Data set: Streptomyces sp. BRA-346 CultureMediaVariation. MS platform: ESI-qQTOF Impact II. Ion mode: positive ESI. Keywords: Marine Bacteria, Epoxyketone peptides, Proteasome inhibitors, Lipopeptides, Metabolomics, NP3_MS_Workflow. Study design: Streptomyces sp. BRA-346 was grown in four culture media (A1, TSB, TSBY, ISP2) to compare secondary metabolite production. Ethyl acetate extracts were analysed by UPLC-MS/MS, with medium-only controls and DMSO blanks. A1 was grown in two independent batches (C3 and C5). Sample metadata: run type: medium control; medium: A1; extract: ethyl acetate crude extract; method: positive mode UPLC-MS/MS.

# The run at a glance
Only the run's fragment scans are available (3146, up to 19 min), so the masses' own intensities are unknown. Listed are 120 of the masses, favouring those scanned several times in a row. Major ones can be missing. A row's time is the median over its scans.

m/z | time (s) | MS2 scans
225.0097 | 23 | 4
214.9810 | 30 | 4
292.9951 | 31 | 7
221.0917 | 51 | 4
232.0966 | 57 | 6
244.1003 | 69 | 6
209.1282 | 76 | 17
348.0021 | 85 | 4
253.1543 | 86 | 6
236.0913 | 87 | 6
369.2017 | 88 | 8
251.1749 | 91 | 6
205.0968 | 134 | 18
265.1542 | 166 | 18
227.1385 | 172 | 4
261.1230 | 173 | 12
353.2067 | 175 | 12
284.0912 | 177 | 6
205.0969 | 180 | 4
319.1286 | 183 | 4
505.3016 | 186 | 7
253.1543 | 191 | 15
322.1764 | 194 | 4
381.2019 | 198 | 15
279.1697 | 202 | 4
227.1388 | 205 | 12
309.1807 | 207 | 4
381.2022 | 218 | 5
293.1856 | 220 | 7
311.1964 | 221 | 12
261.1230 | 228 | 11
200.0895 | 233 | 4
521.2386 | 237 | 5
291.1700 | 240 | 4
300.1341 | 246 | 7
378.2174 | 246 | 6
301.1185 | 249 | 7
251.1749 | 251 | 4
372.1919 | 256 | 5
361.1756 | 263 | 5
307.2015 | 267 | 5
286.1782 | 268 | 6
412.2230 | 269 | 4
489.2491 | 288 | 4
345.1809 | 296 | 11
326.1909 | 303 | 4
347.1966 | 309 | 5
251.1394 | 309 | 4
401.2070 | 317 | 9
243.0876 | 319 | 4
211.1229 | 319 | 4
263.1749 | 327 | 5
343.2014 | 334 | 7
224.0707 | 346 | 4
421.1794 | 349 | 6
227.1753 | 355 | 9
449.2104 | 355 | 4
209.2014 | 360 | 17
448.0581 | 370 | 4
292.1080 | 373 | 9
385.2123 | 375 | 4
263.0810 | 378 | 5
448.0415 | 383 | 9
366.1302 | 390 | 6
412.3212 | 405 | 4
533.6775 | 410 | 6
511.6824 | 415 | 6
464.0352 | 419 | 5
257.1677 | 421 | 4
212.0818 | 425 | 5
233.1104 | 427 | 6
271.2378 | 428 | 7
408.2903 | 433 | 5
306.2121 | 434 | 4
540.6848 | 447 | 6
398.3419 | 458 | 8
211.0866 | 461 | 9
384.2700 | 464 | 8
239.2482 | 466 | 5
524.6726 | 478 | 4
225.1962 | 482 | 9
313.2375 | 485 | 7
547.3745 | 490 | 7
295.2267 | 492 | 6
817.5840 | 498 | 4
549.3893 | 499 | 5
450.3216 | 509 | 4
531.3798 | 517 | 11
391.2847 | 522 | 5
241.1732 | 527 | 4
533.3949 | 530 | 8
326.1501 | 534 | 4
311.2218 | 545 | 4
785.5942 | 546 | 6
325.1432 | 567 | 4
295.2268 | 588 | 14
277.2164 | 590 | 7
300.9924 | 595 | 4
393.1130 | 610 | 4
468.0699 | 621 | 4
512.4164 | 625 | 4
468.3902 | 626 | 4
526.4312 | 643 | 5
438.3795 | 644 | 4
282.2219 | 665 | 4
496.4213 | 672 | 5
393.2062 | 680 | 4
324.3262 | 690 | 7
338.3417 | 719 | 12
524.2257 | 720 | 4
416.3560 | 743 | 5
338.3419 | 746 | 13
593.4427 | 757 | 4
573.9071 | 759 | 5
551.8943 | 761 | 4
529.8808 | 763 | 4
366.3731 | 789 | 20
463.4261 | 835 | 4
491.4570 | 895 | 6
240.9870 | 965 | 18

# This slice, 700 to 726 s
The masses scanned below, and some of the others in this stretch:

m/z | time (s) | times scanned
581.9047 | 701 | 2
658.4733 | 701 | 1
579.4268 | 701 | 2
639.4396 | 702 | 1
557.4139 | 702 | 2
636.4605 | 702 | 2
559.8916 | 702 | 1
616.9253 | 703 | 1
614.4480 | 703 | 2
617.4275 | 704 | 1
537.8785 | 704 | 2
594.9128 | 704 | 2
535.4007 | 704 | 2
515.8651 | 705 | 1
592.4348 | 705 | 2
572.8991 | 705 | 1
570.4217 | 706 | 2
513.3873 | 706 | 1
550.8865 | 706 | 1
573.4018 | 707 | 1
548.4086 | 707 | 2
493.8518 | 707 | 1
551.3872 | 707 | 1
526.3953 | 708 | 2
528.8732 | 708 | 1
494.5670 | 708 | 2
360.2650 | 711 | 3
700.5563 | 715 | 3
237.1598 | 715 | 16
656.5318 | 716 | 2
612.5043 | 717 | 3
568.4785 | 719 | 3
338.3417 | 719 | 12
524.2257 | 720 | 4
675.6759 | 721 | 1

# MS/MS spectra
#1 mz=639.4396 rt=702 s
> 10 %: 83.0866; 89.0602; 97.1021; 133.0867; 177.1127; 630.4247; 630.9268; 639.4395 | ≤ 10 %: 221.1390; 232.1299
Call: By mass alone: 133.0867 C6H13O3+, 97.1021 C7H13+, 89.0602 C4H9O2+, 83.0866 C6H11+. Commonly read as 133.0867 (polyethylene glycol unit), 89.0602 (polyethylene glycol unit), though other structures fit.

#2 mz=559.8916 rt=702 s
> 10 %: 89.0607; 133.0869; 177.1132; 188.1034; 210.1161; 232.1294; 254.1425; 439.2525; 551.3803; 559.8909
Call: By mass alone: 133.0869 C6H13O3+, 89.0607 C4H9O2+. Commonly read as 133.0869 (polyethylene glycol unit), 89.0607 (polyethylene glycol unit), though other structures fit.

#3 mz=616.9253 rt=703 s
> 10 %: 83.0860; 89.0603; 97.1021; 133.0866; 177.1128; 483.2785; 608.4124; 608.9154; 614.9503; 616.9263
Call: By mass alone: 133.0866 C6H13O3+, 97.1021 C7H13+, 89.0603 C4H9O2+, 83.0860 C6H11+. Commonly read as 133.0866 (polyethylene glycol unit), 89.0603 (polyethylene glycol unit), though other structures fit.

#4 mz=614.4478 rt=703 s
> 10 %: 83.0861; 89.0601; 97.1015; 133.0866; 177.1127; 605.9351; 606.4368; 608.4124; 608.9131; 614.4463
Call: Tentative composition C30H64NO11+.
Fragment ions:
  83.0861 C6H11+
  89.0601 C4H9O2+
  97.1015 C7H13+
  133.0866 C6H13O3+
  177.1127 C8H17O4+
  614.4463 precursor

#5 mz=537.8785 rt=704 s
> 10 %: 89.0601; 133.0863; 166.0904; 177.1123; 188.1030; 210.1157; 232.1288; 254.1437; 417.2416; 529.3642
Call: By mass alone: 89.0601 C4H9O2+. Commonly read as 89.0601 (polyethylene glycol unit), though other structures fit.

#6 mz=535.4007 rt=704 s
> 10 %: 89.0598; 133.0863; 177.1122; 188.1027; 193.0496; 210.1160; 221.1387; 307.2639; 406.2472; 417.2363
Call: By mass alone: 89.0598 C4H9O2+. Commonly read as 89.0598 (polyethylene glycol unit), though other structures fit.

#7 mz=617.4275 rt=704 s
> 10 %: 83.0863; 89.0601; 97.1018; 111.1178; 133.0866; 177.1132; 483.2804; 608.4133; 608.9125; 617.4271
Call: By mass alone: 133.0866 C6H13O3+, 111.1178 C8H15+, 97.1018 C7H13+, 89.0601 C4H9O2+, 83.0863 C6H11+. Commonly read as 133.0866 (polyethylene glycol unit), 89.0601 (polyethylene glycol unit), though other structures fit.

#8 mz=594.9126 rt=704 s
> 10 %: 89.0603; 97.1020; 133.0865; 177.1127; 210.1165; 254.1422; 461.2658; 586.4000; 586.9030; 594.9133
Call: By mass alone: 133.0865 C6H13O3+, 97.1020 C7H13+, 89.0603 C4H9O2+. Commonly read as 133.0865 (polyethylene glycol unit), 89.0603 (polyethylene glycol unit), though other structures fit.

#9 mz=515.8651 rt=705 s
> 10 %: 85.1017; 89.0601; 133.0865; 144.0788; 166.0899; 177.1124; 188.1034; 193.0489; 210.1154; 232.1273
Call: By mass alone: 133.0865 C6H13O3+, 89.0601 C4H9O2+, 85.1017 C6H13+. Commonly read as 133.0865 (polyethylene glycol unit), 89.0601 (polyethylene glycol unit), though other structures fit.

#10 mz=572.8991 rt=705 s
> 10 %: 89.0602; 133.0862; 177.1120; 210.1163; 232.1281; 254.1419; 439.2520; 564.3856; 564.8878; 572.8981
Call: By mass alone: 89.0602 C4H9O2+. Commonly read as 89.0602 (polyethylene glycol unit), though other structures fit.

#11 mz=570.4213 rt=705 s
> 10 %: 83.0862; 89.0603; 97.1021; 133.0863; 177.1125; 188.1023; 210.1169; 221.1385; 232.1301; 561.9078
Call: Tentative composition C28H60NO10+.
Fragment ions:
  83.0862 C6H11+
  89.0603 C4H9O2+
  97.1021 C7H13+
  133.0863 C6H13O3+
  177.1125 C8H17O4+
  221.1385 C10H21O5+

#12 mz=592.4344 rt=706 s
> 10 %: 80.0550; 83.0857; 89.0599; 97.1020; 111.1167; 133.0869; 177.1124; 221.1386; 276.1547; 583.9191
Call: By mass alone: 133.0869 C6H13O3+, 111.1167 C8H15+, 97.1020 C7H13+, 89.0599 C4H9O2+, 83.0857 C6H11+. Commonly read as 133.0869 (polyethylene glycol unit), 89.0599 (polyethylene glycol unit), though other structures fit.

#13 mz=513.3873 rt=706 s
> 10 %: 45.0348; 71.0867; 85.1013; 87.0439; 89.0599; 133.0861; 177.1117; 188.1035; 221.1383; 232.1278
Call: By mass alone: 89.0599 C4H9O2+, 87.0439 C4H7O2+, 85.1013 C6H13+. Commonly read as 89.0599 (polyethylene glycol unit), though other structures fit.

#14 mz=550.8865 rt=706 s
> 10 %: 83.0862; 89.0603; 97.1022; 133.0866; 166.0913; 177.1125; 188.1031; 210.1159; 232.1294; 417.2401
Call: By mass alone: 133.0866 C6H13O3+, 97.1022 C7H13+, 89.0603 C4H9O2+, 83.0862 C6H11+. Commonly read as 133.0866 (polyethylene glycol unit), 89.0603 (polyethylene glycol unit), though other structures fit.

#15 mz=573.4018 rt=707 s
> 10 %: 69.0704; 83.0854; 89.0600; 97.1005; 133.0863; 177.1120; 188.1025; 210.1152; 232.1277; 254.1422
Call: By mass alone: 89.0600 C4H9O2+, 83.0854 C6H11+, 69.0704 C5H9+. Commonly read as 89.0600 (polyethylene glycol unit), though other structures fit.

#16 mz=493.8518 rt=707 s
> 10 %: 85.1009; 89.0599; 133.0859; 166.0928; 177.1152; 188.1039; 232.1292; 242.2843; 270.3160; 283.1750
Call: By mass alone: 89.0599 C4H9O2+, 85.1009 C6H13+. Commonly read as 89.0599 (polyethylene glycol unit), though other structures fit.

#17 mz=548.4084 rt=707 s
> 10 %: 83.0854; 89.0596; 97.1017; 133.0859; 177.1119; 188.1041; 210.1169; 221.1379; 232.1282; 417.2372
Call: By mass alone: 97.1017 C7H13+, 89.0596 C4H9O2+, 83.0854 C6H11+. Commonly read as 89.0596 (polyethylene glycol unit), though other structures fit.

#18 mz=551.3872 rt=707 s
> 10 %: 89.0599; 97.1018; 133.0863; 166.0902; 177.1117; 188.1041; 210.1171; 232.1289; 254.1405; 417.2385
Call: By mass alone: 97.1018 C7H13+, 89.0599 C4H9O2+. Commonly read as 89.0599 (polyethylene glycol unit), though other structures fit.

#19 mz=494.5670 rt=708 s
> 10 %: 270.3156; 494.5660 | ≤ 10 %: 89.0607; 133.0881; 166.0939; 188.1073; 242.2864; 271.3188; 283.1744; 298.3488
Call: Tentative composition C34H72N+. A better scan would help confirm this.

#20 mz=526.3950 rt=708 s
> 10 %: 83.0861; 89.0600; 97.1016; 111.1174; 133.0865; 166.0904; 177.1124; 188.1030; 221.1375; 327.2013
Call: Tentative composition C26H56NO9+.
Fragment ions:
  83.0861 C6H11+
  89.0600 C4H9O2+
  97.1016 C7H13+
  111.1174 C8H15+
  133.0865 C6H13O3+
  177.1124 C8H17O4+
  327.2013 C14H31O8+

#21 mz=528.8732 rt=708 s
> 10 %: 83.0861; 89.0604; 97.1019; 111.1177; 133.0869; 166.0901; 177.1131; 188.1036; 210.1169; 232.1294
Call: By mass alone: 133.0869 C6H13O3+, 111.1177 C8H15+, 97.1019 C7H13+, 89.0604 C4H9O2+, 83.0861 C6H11+. Commonly read as 133.0869 (polyethylene glycol unit), 89.0604 (polyethylene glycol unit), though other structures fit.

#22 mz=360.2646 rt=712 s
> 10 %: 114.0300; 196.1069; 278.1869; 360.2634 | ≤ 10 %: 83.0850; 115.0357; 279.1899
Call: Ranked ion formulas (unconfirmed): C21H34N3O2+ 0.66. Top candidate: [M+H]+ of C21H33N3O2. If C21H34N3O2+: fragment formulas: 278.1869 C15H24N3O2+, 114.0300 C3H4N3O2+, 83.0850 C6H11+.

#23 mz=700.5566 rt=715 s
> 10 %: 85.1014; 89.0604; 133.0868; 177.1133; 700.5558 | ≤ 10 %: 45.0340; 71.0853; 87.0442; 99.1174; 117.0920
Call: Likely formula C36H74O11 ([M+NH4]+, ion C36H78NO11+).
Candidates for C36H74O11 [M+NH4]+, with the chance of each:
  CCCCCCCCCCCCCCCCOCCOCCOCCOCCOCCOCCOCCOCCOCCOCCO: 0.50
  not listed: 0.50
Fragment ions:
  45.0340 C2H5O+
  71.0853 C5H11+
  85.1014 C6H13+
  87.0442 C4H7O2+
  89.0604 C4H9O2+
  99.1174 C7H15+
  117.0920 C6H13O2+
  133.0868 C6H13O3+
  177.1133 C8H17O4+
  700.5558 precursor

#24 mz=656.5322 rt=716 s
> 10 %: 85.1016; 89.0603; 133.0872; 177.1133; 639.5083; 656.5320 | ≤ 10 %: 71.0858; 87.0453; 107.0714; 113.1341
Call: [M+NH4]+ of C34H70O10; a weak lead is CCCCCCCCCCCCCCCCOCCOCCOCCOCCOCCOCCOCCOCCOCCO or something close to it.
Fragment ions:
  71.0858 C5H11+
  85.1016 C6H13+
  87.0453 C4H7O2+
  107.0714 C4H11O3+
  639.5083 C34H71O10+ (NH3 lost)
  656.5320 precursor

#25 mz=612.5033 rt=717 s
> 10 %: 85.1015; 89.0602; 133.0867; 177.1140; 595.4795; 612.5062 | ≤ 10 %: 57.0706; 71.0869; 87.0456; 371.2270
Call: [M+NH4]+ of C32H66O9; a weak lead is CCCCCCCCCCCCCCCCOCCOCCOCCOCCOCCOCCOCCOCCO or something close to it.
Fragment ions:
  57.0706 C4H9+
  85.1015 C6H13+
  371.2270 C16H35O9+
  595.4795 C32H67O9+ (NH3 lost)
  612.5062 precursor

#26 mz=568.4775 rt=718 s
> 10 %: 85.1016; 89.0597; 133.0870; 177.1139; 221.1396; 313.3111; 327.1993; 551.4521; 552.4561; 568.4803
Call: [M+NH4]+ of C30H62O8; a weak lead is CCCCCCCCCCCCCCCCOCCOCCOCCOCCOCCOCCOCCO or something close to it.
Fragment ions:
  85.1016 C6H13+
  551.4521 C30H63O8+ (NH3 lost)
  568.4803 precursor

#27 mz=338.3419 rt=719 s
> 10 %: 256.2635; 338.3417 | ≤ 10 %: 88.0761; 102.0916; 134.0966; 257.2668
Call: The ion is C22H44NO+. Likely class: Fatty Acyls.
Fragment ions:
  88.0761 C4H10NO+
  102.0916 C5H12NO+
  256.2635 C16H34NO+ (C6H10 lost)
  338.3417 precursor

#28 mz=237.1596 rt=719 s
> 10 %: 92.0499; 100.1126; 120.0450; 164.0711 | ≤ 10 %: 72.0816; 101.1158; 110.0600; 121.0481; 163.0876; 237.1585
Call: Neutral formula C13H20N2O2 ([M+H]+); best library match Procaine, SMILES N(CC)(CC)CCOC(=O)c1ccc(N)cc1.
Fragment ions:
  72.0816 C4H10N+ from *N(CC)CC
  92.0499 C6H6N+
  100.1126 C6H14N+
  120.0450 C7H6NO+ from *C(=O)c1ccc(N)cc1
  164.0711 C9H10NO2+ from *CCOC(=O)c1ccc(N)cc1
  237.1585 precursor

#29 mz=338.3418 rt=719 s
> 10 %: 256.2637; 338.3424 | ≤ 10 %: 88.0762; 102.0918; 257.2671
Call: The ion is C22H44NO+. Likely class: Fatty Acyls.
Fragment ions:
  88.0762 C4H10NO+
  102.0918 C5H12NO+
  256.2637 C16H34NO+ (C6H10 lost)
  338.3424 precursor

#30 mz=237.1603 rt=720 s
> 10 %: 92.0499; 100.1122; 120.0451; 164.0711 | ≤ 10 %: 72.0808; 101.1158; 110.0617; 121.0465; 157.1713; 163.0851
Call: Putatively Procaine (C13H20N2O2, [M+H]+): c1cc(N)ccc1C(=O)OCCN(CC)CC.
Fragment ions:
  72.0808 C4H10N+ from *N(CC)CC
  92.0499 C6H6N+
  100.1122 C6H14N+
  120.0451 C7H6NO+ from *C(=O)c1ccc(N)cc1
  164.0711 C9H10NO2+ from *CCOC(=O)c1ccc(N)cc1

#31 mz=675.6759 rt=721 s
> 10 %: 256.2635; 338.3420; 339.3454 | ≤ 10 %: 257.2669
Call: The ion is C44H87N2O2+.
Fragment ions:
  256.2635 C16H34NO+
  338.3420 C22H44NO+

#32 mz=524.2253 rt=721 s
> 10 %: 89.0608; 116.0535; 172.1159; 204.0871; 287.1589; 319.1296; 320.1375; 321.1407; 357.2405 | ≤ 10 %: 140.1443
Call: By mass alone: 140.1443 C9H18N+, 89.0608 C4H9O2+.

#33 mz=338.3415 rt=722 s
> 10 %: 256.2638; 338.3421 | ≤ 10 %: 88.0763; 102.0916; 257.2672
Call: The ion is C22H44NO+.
Fragment ions:
  88.0763 C4H10NO+
  102.0916 C5H12NO+
  256.2638 C16H34NO+ (C6H10 lost)
  338.3421 precursor

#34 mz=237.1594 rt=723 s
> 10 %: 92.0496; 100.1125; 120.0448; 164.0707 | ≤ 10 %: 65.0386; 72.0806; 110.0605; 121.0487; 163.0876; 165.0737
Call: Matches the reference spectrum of Procaine. Formula C13H20N2O2, ion [M+H]+, structure CCN(CC)CCOC(=O)c1ccc(N)cc1.
Fragment ions:
  72.0806 C4H10N+ from *N(CC)CC
  92.0496 C6H6N+
  100.1125 C6H14N+
  120.0448 C7H6NO+ from *C(=O)c1ccc(N)cc1
  164.0707 C9H10NO2+ from *CCOC(=O)c1ccc(N)cc1

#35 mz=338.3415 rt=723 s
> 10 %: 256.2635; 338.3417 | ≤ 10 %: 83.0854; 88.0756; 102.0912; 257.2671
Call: The ion is C22H44NO+. Likely class: Fatty Acyls.
Fragment ions:
  88.0756 C4H10NO+
  102.0912 C5H12NO+
  256.2635 C16H34NO+ (C6H10 lost)
  338.3417 precursor

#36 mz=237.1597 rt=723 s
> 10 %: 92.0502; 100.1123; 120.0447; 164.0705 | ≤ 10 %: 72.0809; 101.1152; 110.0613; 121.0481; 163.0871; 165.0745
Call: [M+H]+ of Procaine (C13H20N2O2); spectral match. CCN(CC)CCOC(=O)c1ccc(N)cc1.
Fragment ions:
  72.0809 C4H10N+ from *N(CC)CC
  92.0502 C6H6N+
  100.1123 C6H14N+
  120.0447 C7H6NO+ from *C(=O)c1ccc(N)cc1
  164.0705 C9H10NO2+ from *CCOC(=O)c1ccc(N)cc1

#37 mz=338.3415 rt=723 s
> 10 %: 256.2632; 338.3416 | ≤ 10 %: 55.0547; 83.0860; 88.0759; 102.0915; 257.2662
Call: The ion is C22H44NO+. Likely class: Fatty Acyls.
Fragment ions:
  88.0759 C4H10NO+
  102.0915 C5H12NO+
  256.2632 C16H34NO+ (C6H10 lost)
  338.3416 precursor

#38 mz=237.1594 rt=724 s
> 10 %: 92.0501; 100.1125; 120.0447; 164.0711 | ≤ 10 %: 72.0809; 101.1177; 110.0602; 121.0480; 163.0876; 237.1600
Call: [M+H]+ of Procaine (C13H20N2O2); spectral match. CCN(CC)CCOC(=O)c1ccc(N)cc1.
Fragment ions:
  72.0809 C4H10N+ from *N(CC)CC
  92.0501 C6H6N+
  100.1125 C6H14N+
  120.0447 C7H6NO+ from *C(=O)c1ccc(N)cc1
  164.0711 C9H10NO2+ from *CCOC(=O)c1ccc(N)cc1
  237.1600 precursor

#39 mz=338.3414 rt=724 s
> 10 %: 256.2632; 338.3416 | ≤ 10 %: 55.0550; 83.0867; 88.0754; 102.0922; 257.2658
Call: The ion is C22H44NO+.
Fragment ions:
  83.0867 C6H11+
  88.0754 C4H10NO+
  102.0922 C5H12NO+
  256.2632 C16H34NO+ (C6H10 lost)
  338.3416 precursor

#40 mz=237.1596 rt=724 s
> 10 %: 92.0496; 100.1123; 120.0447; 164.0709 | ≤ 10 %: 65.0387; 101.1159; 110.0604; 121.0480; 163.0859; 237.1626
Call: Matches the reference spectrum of Procaine. Formula C13H20N2O2, ion [M+H]+, structure CCN(CC)CCOC(=O)c1ccc(N)cc1.
Fragment ions:
  92.0496 C6H6N+
  100.1123 C6H14N+
  120.0447 C7H6NO+ from *C(=O)c1ccc(N)cc1
  164.0709 C9H10NO2+ from *CCOC(=O)c1ccc(N)cc1
  237.1626 precursor

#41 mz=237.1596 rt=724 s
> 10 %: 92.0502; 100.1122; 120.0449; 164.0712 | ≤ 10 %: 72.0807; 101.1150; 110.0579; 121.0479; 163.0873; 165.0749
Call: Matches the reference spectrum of Procaine. Formula C13H20N2O2, ion [M+H]+, structure C(C)N(CC)CCOC(=O)c1ccc(N)cc1.
Fragment ions:
  72.0807 C4H10N+ from *N(CC)CC
  92.0502 C6H6N+
  100.1122 C6H14N+
  120.0449 C7H6NO+ from *C(=O)c1ccc(N)cc1
  164.0712 C9H10NO2+ from *CCOC(=O)c1ccc(N)cc1

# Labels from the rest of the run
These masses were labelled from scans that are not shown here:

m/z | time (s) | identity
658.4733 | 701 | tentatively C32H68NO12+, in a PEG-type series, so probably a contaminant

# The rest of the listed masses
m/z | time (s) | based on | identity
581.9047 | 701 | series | likely a PEG-type polymer or detergent, one of a series 44.026 Da apart in neutral mass
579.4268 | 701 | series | likely a PEG-type polymer or detergent, one of a series 44.026 Da apart in neutral mass
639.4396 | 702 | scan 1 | unknown
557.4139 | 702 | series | likely a PEG-type polymer or detergent, one of a series 44.026 Da apart in neutral mass
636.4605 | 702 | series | likely a PEG-type polymer or detergent, one of a series 44.026 Da apart in neutral mass
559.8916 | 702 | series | likely a PEG-type polymer or detergent, one of a series 44.026 Da apart in neutral mass
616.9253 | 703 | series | likely a PEG-type polymer or detergent, one of a series 44.026 Da apart in neutral mass
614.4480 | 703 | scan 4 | tentatively C30H64NO11+, in a PEG-type series, so probably a contaminant
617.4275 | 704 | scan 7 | unknown
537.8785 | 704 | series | likely a PEG-type polymer or detergent, one of a series 44.026 Da apart in neutral mass
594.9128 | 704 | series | likely a PEG-type polymer or detergent, one of a series 44.026 Da apart in neutral mass
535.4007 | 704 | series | likely a PEG-type polymer or detergent, one of a series 44.026 Da apart in neutral mass
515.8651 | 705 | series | likely a PEG-type polymer or detergent, one of a series 44.026 Da apart in neutral mass
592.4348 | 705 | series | likely a PEG-type polymer or detergent, one of a series 44.026 Da apart in neutral mass
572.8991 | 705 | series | likely a PEG-type polymer or detergent, one of a series 44.026 Da apart in neutral mass
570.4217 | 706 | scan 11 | tentatively C28H60NO10+, in a PEG-type series, so probably a contaminant
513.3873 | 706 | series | likely a PEG-type polymer or detergent, one of a series 44.026 Da apart in neutral mass
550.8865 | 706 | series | likely a PEG-type polymer or detergent, one of a series 44.026 Da apart in neutral mass
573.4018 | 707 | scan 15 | unknown
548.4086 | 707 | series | likely a PEG-type polymer or detergent, one of a series 44.026 Da apart in neutral mass
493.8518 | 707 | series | likely a PEG-type polymer or detergent, one of a series 44.026 Da apart in neutral mass
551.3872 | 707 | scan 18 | unknown
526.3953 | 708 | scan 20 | tentatively C26H56NO9+, in a PEG-type series, so probably a contaminant
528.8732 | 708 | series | likely a PEG-type polymer or detergent, one of a series 44.026 Da apart in neutral mass
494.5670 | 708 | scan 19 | tentatively C34H72N+
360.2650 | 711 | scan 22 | unknown
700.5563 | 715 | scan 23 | probably C36H74O11 [M+NH4]+
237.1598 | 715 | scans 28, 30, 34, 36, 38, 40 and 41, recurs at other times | putatively Procaine, C13H20N2O2 [M+H]+ (perhaps background, or a peak's tail)
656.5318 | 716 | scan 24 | tentatively CCCCCCCCCCCCCCCCOCCOCCOCCOCCOCCOCCOCCOCCOCCO or an isomer, C34H70O10 [M+NH4]+, usually a lab contaminant
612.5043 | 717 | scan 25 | tentatively CCCCCCCCCCCCCCCCOCCOCCOCCOCCOCCOCCOCCOCCO or an isomer, C32H66O9 [M+NH4]+, usually a lab contaminant
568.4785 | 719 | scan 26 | tentatively CCCCCCCCCCCCCCCCOCCOCCOCCOCCOCCOCCOCCO or an isomer, C30H62O8 [M+NH4]+, usually a lab contaminant
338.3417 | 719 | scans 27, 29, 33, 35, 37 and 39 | C22H44NO+
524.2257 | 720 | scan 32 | unknown
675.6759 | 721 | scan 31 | C44H87N2O2+